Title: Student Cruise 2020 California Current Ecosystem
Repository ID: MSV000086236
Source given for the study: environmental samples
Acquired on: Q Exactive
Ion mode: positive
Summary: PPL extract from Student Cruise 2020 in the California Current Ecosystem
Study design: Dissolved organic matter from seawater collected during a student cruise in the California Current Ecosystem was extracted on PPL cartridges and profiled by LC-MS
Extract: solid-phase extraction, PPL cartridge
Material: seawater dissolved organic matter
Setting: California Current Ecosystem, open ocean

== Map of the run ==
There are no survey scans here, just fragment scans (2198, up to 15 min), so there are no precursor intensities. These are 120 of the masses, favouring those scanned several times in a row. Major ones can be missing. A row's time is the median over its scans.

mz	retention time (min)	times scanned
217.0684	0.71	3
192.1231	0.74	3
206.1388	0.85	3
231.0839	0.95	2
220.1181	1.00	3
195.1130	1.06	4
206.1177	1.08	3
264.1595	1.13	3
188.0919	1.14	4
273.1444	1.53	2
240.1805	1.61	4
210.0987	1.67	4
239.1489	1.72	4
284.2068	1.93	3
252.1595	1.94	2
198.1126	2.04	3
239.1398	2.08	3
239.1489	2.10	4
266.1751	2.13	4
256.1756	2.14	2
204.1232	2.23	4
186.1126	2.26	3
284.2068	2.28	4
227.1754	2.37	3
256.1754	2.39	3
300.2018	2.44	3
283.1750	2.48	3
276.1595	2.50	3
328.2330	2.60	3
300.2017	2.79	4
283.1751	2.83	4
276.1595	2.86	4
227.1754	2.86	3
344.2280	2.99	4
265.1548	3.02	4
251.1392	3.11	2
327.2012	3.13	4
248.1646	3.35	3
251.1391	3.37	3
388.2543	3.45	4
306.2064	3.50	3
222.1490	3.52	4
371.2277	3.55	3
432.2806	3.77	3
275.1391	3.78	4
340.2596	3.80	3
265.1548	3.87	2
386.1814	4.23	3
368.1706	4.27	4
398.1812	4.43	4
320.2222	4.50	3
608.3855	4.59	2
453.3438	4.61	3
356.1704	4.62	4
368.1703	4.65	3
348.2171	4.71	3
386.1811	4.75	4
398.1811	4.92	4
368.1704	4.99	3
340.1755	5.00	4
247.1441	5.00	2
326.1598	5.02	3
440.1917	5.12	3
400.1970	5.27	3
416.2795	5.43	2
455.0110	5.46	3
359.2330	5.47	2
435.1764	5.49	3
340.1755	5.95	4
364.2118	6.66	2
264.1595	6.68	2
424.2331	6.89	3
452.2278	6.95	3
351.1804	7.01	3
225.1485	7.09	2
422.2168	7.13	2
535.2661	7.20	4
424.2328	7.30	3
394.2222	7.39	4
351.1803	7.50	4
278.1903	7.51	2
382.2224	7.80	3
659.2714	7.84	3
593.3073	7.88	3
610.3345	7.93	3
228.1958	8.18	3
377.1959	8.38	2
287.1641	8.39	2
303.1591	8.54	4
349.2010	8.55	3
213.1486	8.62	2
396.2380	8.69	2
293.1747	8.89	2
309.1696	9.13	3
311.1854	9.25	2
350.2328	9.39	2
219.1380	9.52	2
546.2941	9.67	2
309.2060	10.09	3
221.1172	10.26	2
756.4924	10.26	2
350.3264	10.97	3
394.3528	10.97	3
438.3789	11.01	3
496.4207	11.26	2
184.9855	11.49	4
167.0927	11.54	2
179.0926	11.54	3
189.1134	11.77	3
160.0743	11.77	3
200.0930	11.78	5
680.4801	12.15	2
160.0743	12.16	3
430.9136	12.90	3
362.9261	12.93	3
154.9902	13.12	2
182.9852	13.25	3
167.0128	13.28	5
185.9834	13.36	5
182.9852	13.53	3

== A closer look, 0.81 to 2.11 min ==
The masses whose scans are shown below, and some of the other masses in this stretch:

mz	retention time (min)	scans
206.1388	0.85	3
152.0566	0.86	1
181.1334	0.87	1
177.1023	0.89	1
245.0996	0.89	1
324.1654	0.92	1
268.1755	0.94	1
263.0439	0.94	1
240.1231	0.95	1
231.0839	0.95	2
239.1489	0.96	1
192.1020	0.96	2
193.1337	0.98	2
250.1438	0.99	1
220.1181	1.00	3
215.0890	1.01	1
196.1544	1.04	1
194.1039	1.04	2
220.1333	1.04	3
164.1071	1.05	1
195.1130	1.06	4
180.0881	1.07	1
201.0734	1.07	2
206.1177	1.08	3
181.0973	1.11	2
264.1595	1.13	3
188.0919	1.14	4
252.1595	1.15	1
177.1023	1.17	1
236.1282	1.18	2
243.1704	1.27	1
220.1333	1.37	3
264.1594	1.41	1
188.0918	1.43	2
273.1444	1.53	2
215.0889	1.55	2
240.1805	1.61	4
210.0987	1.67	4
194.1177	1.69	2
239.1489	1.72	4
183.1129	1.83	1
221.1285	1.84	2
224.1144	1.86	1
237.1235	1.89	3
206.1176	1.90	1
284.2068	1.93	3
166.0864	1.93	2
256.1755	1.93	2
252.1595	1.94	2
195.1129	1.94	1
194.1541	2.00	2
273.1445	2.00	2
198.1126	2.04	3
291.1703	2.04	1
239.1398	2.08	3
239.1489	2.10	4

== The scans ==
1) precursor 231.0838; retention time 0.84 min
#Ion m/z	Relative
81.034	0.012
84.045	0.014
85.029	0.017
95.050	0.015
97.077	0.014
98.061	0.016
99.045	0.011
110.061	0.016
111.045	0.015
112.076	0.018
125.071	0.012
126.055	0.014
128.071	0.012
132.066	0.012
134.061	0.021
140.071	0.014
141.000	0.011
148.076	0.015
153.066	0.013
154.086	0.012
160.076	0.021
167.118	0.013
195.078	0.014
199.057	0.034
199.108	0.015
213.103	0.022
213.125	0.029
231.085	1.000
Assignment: Best ion formula, uncertain: C8H16NaO6+. A better scan would help confirm this.

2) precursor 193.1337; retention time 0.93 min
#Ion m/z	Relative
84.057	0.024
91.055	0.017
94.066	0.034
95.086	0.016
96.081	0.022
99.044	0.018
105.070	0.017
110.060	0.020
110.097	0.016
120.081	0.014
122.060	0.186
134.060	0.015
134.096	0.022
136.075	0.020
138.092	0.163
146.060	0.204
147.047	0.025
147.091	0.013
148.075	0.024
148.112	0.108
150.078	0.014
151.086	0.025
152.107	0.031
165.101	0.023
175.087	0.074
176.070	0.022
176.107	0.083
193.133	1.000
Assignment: The ion is C11H17N2O+. (p = 1.00).
Peaks: 193.133 C11H17N2O+ (precursor); 176.107 C11H14NO+; 152.107 C9H14NO+; 151.086 C8H11N2O+; 148.112 C10H14N+; 138.092 C8H12NO+; 136.075 C8H10NO+; 134.096 C9H12N+; 134.060 C8H8NO+; 122.060 C7H8NO+; 120.081 C8H10N+; 110.097 C7H12N+; 110.060 C6H8NO+; 105.070 C8H9+; 96.081 C6H10N+; 95.086 C7H11+; 94.066 C6H8N+; 91.055 C7H7+

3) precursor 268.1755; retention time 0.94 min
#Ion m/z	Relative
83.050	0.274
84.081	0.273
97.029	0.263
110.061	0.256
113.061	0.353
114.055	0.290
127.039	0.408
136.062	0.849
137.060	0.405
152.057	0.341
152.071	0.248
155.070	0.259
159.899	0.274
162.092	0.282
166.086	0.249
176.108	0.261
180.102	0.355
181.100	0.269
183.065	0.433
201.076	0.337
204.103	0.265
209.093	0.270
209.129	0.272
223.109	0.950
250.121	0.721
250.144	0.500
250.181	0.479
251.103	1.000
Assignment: Best ion formula, uncertain: C11H26NO6+. This spectrum alone may not be enough to confirm it.

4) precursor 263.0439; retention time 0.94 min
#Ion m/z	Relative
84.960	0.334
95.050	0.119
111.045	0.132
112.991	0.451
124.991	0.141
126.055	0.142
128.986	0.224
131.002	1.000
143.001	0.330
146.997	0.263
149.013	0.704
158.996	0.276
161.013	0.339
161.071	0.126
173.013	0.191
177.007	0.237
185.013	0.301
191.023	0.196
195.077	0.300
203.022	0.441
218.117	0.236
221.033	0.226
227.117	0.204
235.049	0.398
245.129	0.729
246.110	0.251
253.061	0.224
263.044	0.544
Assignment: Likely calcium adduct ion: CaC8H15O7+. (p = 0.56)

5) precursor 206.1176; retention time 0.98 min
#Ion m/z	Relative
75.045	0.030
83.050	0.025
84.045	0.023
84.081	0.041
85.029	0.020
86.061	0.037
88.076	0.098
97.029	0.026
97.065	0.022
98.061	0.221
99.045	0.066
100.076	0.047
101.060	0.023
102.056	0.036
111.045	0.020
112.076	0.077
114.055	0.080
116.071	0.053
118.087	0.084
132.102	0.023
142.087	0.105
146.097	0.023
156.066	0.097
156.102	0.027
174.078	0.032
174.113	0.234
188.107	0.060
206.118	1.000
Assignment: Best ion formula, uncertain: C12H16NO2+. (p = 0.81).
Peaks: 206.118 C12H16NO2+ (precursor); 188.107 C12H14NO+; 156.102 C8H14NO2+; 146.097 C10H12N+; 142.087 C7H12NO2+; 118.087 C5H12NO2+; 116.071 C5H10NO2+; 114.055 C5H8NO2+; 112.076 C6H10NO+; 111.045 C6H7O2+; 102.056 C4H8NO2+; 101.060 C5H9O2+; 100.076 C5H10NO+; 99.045 C5H7O2+; 98.061 C5H8NO+; 97.065 C6H9O+; 97.029 C5H5O2+; 88.076 C4H10NO+; 86.061 C4H8NO+; 85.029 C4H5O2+; 84.081 C5H10N+; 84.045 C4H6NO+; 83.050 C5H7O+; 75.045 C3H7O2+

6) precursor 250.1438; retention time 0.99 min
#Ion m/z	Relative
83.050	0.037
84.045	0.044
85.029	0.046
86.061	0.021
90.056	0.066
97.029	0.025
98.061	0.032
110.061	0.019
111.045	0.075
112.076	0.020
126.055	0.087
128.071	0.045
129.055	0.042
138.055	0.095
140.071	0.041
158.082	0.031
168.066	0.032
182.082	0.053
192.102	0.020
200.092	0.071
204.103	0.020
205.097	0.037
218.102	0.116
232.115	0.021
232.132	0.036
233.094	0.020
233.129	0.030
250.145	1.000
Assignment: The ion is C14H20NO3+. (p = 1.00).
Peaks: 250.145 C14H20NO3+ (precursor); 204.103 C12H14NO2+; 192.102 C11H14NO2+; 182.082 C9H12NO3+; 168.066 C8H10NO3+; 158.082 C7H12NO3+; 140.071 C7H10NO2+; 138.055 C7H8NO2+; 129.055 C6H9O3+; 128.071 C6H10NO2+; 126.055 C6H8NO2+; 112.076 C6H10NO+; 111.045 C6H7O2+; 110.061 C6H8NO+; 98.061 C5H8NO+; 97.029 C5H5O2+; 90.056 C3H8NO2+; 86.061 C4H8NO+; 85.029 C4H5O2+; 84.045 C4H6NO+; 83.050 C5H7O+

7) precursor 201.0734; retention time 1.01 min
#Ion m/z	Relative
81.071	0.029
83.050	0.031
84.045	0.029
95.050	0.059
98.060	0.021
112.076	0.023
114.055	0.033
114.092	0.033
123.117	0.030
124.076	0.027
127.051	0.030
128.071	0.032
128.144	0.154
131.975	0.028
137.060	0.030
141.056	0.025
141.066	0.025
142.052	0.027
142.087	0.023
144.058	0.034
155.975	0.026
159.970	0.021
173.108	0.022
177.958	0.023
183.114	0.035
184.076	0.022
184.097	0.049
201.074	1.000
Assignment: Fragments with one fitting formula: 141.066 C6H9N2O2+, 128.071 C6H10NO2+, 127.051 C5H7N2O2+, 98.060 C5H8NO+. Formula: undetermined. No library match.

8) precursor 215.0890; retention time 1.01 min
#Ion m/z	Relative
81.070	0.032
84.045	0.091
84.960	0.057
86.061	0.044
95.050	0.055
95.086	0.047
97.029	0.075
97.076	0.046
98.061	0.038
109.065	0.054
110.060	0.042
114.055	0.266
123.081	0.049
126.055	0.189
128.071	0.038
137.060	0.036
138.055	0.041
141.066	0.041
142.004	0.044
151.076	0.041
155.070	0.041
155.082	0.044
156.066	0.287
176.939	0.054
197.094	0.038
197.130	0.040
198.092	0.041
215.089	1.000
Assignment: Best ion formula, uncertain: C8H16NaO5+. A better scan would help confirm this.

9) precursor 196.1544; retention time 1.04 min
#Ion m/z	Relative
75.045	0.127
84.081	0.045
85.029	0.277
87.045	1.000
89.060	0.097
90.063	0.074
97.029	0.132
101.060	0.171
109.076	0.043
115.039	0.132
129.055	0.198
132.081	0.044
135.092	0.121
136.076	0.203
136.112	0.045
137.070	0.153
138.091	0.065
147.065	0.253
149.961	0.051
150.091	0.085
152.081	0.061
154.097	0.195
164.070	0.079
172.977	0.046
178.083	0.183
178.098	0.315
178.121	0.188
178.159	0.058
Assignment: Best ion formula, uncertain: C8H22NO4+.

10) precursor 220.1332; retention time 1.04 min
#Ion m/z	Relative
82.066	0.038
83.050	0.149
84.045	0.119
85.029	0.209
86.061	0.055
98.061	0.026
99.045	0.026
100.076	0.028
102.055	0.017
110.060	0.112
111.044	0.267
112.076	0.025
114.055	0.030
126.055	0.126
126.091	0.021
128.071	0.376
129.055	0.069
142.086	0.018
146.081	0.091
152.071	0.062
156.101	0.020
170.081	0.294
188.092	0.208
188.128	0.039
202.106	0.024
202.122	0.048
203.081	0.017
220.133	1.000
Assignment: Ion C13H18NO2+, likely [M+H]+ of C13H17NO2; structure open. (p = 0.79).
Peaks: 220.133 C13H18NO2+ (precursor); 202.122 C13H16NO+; 152.071 C8H10NO2+; 142.086 C7H12NO2+; 128.071 C6H10NO2+; 126.091 C7H12NO+; 126.055 C6H8NO2+; 114.055 C5H8NO2+; 112.076 C6H10NO+; 111.044 C6H7O2+; 110.060 C6H8NO+; 102.055 C4H8NO2+; 100.076 C5H10NO+; 99.045 C5H7O2+; 98.061 C5H8NO+; 86.061 C4H8NO+; 85.029 C4H5O2+; 84.045 C4H6NO+; 83.050 C5H7O+; 82.066 C5H8N+

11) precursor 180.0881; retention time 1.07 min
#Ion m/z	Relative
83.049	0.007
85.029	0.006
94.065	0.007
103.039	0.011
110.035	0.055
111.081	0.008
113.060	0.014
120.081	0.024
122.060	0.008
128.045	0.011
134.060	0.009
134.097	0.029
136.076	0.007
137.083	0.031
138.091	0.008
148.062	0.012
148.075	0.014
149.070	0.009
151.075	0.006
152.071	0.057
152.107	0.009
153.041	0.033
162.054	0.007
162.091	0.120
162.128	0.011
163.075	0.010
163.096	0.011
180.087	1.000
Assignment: Ion C7H10N5O+, likely [M+H]+ of C7H9N5O; structure open.

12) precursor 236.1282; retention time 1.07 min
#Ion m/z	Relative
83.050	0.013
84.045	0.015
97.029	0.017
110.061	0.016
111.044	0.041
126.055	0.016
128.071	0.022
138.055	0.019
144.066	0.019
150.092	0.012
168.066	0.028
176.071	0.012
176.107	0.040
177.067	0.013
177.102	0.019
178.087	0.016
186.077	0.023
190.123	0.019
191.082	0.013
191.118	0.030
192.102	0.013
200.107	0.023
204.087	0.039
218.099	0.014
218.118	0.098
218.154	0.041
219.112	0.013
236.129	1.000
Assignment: Ion C13H18NO3+, likely [M+H]+ of C13H17NO3; structure open. (p = 0.74).
Peaks: 236.129 C13H18NO3+ (precursor); 218.118 C13H16NO2+; 200.107 C13H14NO+; 192.102 C11H14NO2+; 190.123 C12H16NO+; 178.087 C10H12NO2+; 176.107 C11H14NO+; 176.071 C10H10NO2+; 168.066 C8H10NO3+; 150.092 C9H12NO+; 144.066 C6H10NO3+; 138.055 C7H8NO2+; 128.071 C6H10NO2+; 126.055 C6H8NO2+; 111.044 C6H7O2+; 110.061 C6H8NO+; 97.029 C5H5O2+; 84.045 C4H6NO+; 83.050 C5H7O+

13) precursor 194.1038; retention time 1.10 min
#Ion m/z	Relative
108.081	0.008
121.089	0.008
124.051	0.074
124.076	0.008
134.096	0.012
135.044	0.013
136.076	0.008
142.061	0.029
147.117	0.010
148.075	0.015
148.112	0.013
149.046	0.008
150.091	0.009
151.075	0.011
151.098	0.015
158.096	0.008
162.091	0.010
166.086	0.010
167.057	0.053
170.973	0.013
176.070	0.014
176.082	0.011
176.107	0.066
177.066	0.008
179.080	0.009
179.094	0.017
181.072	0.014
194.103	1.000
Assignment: The ion is C8H12N5O+. A better scan would help confirm this.

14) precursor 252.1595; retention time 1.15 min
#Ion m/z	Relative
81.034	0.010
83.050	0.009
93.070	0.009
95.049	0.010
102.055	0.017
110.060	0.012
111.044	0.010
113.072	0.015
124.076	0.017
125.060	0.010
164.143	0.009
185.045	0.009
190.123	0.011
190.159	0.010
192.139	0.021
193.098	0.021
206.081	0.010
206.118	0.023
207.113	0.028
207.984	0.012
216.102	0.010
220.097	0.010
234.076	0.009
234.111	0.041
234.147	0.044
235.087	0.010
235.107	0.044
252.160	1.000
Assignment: Best ion formula, uncertain: C14H22NO3+.

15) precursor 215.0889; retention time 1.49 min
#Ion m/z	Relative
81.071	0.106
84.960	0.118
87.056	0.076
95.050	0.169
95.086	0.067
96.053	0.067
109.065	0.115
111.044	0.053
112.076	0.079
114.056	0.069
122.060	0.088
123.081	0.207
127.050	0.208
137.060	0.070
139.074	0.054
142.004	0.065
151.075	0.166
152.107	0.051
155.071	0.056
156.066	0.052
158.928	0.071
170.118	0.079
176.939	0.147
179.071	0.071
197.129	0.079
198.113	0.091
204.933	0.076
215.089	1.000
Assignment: Best ion formula, uncertain: C8H16NaO5+. A better scan would help confirm this.

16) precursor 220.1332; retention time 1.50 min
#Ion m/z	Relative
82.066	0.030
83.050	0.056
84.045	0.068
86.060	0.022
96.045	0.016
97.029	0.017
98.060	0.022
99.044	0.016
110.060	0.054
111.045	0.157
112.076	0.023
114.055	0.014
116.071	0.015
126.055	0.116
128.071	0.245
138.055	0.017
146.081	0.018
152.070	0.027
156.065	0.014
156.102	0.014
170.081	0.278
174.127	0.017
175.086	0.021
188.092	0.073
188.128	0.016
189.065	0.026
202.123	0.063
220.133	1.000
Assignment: Ion C13H18NO2+, likely [M+H]+ of C13H17NO2; structure open. (p = 0.78).
Peaks: 220.133 C13H18NO2+ (precursor); 202.123 C13H16NO+; 156.102 C8H14NO2+; 152.070 C8H10NO2+; 138.055 C7H8NO2+; 128.071 C6H10NO2+; 126.055 C6H8NO2+; 116.071 C5H10NO2+; 114.055 C5H8NO2+; 112.076 C6H10NO+; 111.045 C6H7O2+; 110.060 C6H8NO+; 99.044 C5H7O2+; 98.060 C5H8NO+; 97.029 C5H5O2+; 96.045 C5H6NO+; 86.060 C4H8NO+; 84.045 C4H6NO+; 83.050 C5H7O+; 82.066 C5H8N+

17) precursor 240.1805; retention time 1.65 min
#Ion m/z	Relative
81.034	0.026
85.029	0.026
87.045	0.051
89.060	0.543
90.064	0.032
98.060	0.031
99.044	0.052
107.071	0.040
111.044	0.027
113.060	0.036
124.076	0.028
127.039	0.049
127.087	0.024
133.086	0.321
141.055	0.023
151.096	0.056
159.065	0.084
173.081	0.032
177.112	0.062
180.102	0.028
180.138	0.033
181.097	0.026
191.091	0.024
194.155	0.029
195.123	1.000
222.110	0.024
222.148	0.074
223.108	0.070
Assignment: Ion C10H26NO5+, likely [M+NH4]+ of C10H22O5; structure open. (p = 0.90).
Peaks: 195.123 C8H19O5+; 151.096 C6H15O4+; 99.044 C5H7O2+; 89.060 C4H9O2+; 87.045 C4H7O2+

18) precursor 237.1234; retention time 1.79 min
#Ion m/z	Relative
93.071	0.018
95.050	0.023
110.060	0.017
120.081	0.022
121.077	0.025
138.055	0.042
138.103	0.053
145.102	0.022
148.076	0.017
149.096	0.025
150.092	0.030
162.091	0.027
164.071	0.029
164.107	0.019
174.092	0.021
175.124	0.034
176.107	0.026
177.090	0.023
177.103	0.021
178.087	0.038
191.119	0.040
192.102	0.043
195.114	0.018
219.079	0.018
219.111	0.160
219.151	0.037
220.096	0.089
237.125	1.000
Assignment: The ion is C12H17N2O3+. (p = 0.99).
Peaks: 237.125 C12H17N2O3+ (precursor); 195.114 C10H15N2O2+; 192.102 C11H14NO2+; 191.119 C11H15N2O+; 178.087 C10H12NO2+; 177.103 C10H13N2O+; 176.107 C11H14NO+; 175.124 C11H15N2+; 174.092 C11H12NO+; 164.107 C10H14NO+; 164.071 C9H10NO2+; 162.091 C10H12NO+; 150.092 C9H12NO+; 149.096 C10H13O+; 148.076 C9H10NO+; 138.055 C7H8NO2+; 121.077 C7H9N2+; 120.081 C8H10N+; 110.060 C6H8NO+; 95.050 C6H7O+; 93.071 C7H9+

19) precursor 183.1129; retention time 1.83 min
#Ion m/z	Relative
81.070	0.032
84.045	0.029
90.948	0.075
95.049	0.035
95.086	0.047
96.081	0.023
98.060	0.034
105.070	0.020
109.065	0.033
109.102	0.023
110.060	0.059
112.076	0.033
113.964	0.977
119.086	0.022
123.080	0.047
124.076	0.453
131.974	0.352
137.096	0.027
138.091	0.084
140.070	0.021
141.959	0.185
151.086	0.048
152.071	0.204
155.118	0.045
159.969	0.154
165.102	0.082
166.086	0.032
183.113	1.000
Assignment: Best ion formula, uncertain: C9H15N2O2+.

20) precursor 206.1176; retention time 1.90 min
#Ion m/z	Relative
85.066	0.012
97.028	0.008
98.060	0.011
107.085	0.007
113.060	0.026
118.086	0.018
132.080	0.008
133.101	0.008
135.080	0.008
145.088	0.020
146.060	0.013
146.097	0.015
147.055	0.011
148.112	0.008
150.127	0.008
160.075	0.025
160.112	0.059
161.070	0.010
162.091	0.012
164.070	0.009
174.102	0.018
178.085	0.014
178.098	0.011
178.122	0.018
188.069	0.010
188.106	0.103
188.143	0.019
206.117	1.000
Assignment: The ion is C12H16NO2+. (p = 0.98).
Peaks: 206.117 C12H16NO2+ (precursor); 178.122 C11H16NO+; 162.091 C10H12NO+; 160.112 C11H14N+; 160.075 C10H10NO+; 146.097 C10H12N+; 146.060 C9H8NO+; 135.080 C9H11O+; 118.086 C5H12NO2+; 113.060 C6H9O2+; 107.085 C8H11+; 98.060 C5H8NO+; 97.028 C5H5O2+; 85.066 C5H9O+

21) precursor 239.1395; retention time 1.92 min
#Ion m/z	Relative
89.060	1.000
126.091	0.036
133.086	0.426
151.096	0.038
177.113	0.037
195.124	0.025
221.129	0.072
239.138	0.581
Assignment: Ion C12H19N2O3+, likely [M+H]+ of C12H18N2O3; structure open. (p = 0.86).
Candidates for C12H18N2O3 [M+H]+, with the chance of each: Secobarbital, C=CCC1(C(C)CCC)C(O)=NC(=O)N=C1O 0.15; not listed 0.85
Peaks: 239.138 C12H19N2O3+ (precursor); 221.129 C12H17N2O2+

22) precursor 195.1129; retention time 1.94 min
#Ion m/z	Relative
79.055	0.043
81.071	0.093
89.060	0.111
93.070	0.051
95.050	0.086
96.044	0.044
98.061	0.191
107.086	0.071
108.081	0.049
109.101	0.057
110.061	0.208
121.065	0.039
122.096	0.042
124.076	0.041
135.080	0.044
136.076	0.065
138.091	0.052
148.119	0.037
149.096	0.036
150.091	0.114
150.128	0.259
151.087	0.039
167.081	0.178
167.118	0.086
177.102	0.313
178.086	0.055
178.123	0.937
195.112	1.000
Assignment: Best ion formula, uncertain: C10H15N2O2+.

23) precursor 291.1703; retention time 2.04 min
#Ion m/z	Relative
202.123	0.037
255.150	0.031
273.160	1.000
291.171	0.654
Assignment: [M+H]+ of C16H22N2O3; a weak lead is Procaterol, CCC(NC(C)C)C(O)c1ccc(O)c2nc(O)ccc12 or something close to it. (p = 0.63).
Candidates for C16H22N2O3 [M+H]+, with the chance of each: Procaterol, CCC(NC(C)C)C(O)c1ccc(O)c2nc(O)ccc12 0.39; CC1CC23NC4CCN2C(=O)CCC32C(CC(=O)C42)C1O (in silico) 0.03; not listed 0.58
Peaks: 291.171 C16H23N2O3+ (precursor); 273.160 C16H21N2O2+

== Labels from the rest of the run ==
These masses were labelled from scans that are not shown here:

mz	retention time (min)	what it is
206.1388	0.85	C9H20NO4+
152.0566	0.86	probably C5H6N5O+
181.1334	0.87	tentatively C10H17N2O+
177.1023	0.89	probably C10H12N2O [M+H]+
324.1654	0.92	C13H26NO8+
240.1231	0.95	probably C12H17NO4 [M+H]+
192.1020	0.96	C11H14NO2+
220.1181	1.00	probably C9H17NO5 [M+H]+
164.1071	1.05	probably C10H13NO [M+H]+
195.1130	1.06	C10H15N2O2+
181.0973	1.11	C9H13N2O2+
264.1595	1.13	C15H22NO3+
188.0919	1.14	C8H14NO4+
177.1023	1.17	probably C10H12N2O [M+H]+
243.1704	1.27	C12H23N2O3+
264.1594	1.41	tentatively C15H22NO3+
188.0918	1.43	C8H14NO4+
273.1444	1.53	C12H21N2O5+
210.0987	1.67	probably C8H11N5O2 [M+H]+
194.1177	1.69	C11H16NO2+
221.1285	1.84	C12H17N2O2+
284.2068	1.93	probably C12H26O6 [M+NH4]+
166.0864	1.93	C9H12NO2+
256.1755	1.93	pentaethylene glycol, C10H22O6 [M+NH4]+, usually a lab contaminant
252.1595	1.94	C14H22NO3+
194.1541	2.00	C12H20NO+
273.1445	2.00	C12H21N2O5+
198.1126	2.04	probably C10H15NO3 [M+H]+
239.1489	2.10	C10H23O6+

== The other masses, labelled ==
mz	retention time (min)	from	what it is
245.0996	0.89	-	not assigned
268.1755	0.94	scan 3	tentatively C11H26NO6+
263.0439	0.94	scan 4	probably a calcium adduct ion
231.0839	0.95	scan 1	tentatively C8H16NaO6+
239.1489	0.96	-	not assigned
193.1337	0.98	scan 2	C11H17N2O+
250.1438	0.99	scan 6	C14H20NO3+
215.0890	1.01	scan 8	tentatively C8H16NaO5+
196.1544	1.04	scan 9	tentatively C8H22NO4+
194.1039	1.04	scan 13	probably C8H12N5O+
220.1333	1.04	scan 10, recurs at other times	probably C13H17NO2 [M+H]+ (perhaps background, or a peak's tail)
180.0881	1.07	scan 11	probably C7H9N5O [M+H]+
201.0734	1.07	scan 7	not assigned
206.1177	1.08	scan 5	tentatively C12H16NO2+
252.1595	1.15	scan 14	tentatively C14H22NO3+
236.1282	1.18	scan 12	probably C13H17NO3 [M+H]+
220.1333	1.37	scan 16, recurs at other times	probably C13H17NO2 [M+H]+ (perhaps background, or a peak's tail)
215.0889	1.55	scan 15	tentatively C8H16NaO5+
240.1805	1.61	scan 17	probably C10H22O5 [M+NH4]+
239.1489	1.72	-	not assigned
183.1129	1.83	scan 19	tentatively C9H15N2O2+
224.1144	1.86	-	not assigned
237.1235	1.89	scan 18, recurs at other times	C12H17N2O3+ (perhaps background, or a peak's tail)
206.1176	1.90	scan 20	C12H16NO2+
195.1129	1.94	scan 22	tentatively C10H15N2O2+
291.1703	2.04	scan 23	tentatively Procaterol or an isomer, C16H22N2O3 [M+H]+
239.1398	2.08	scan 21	probably C12H18N2O3 [M+H]+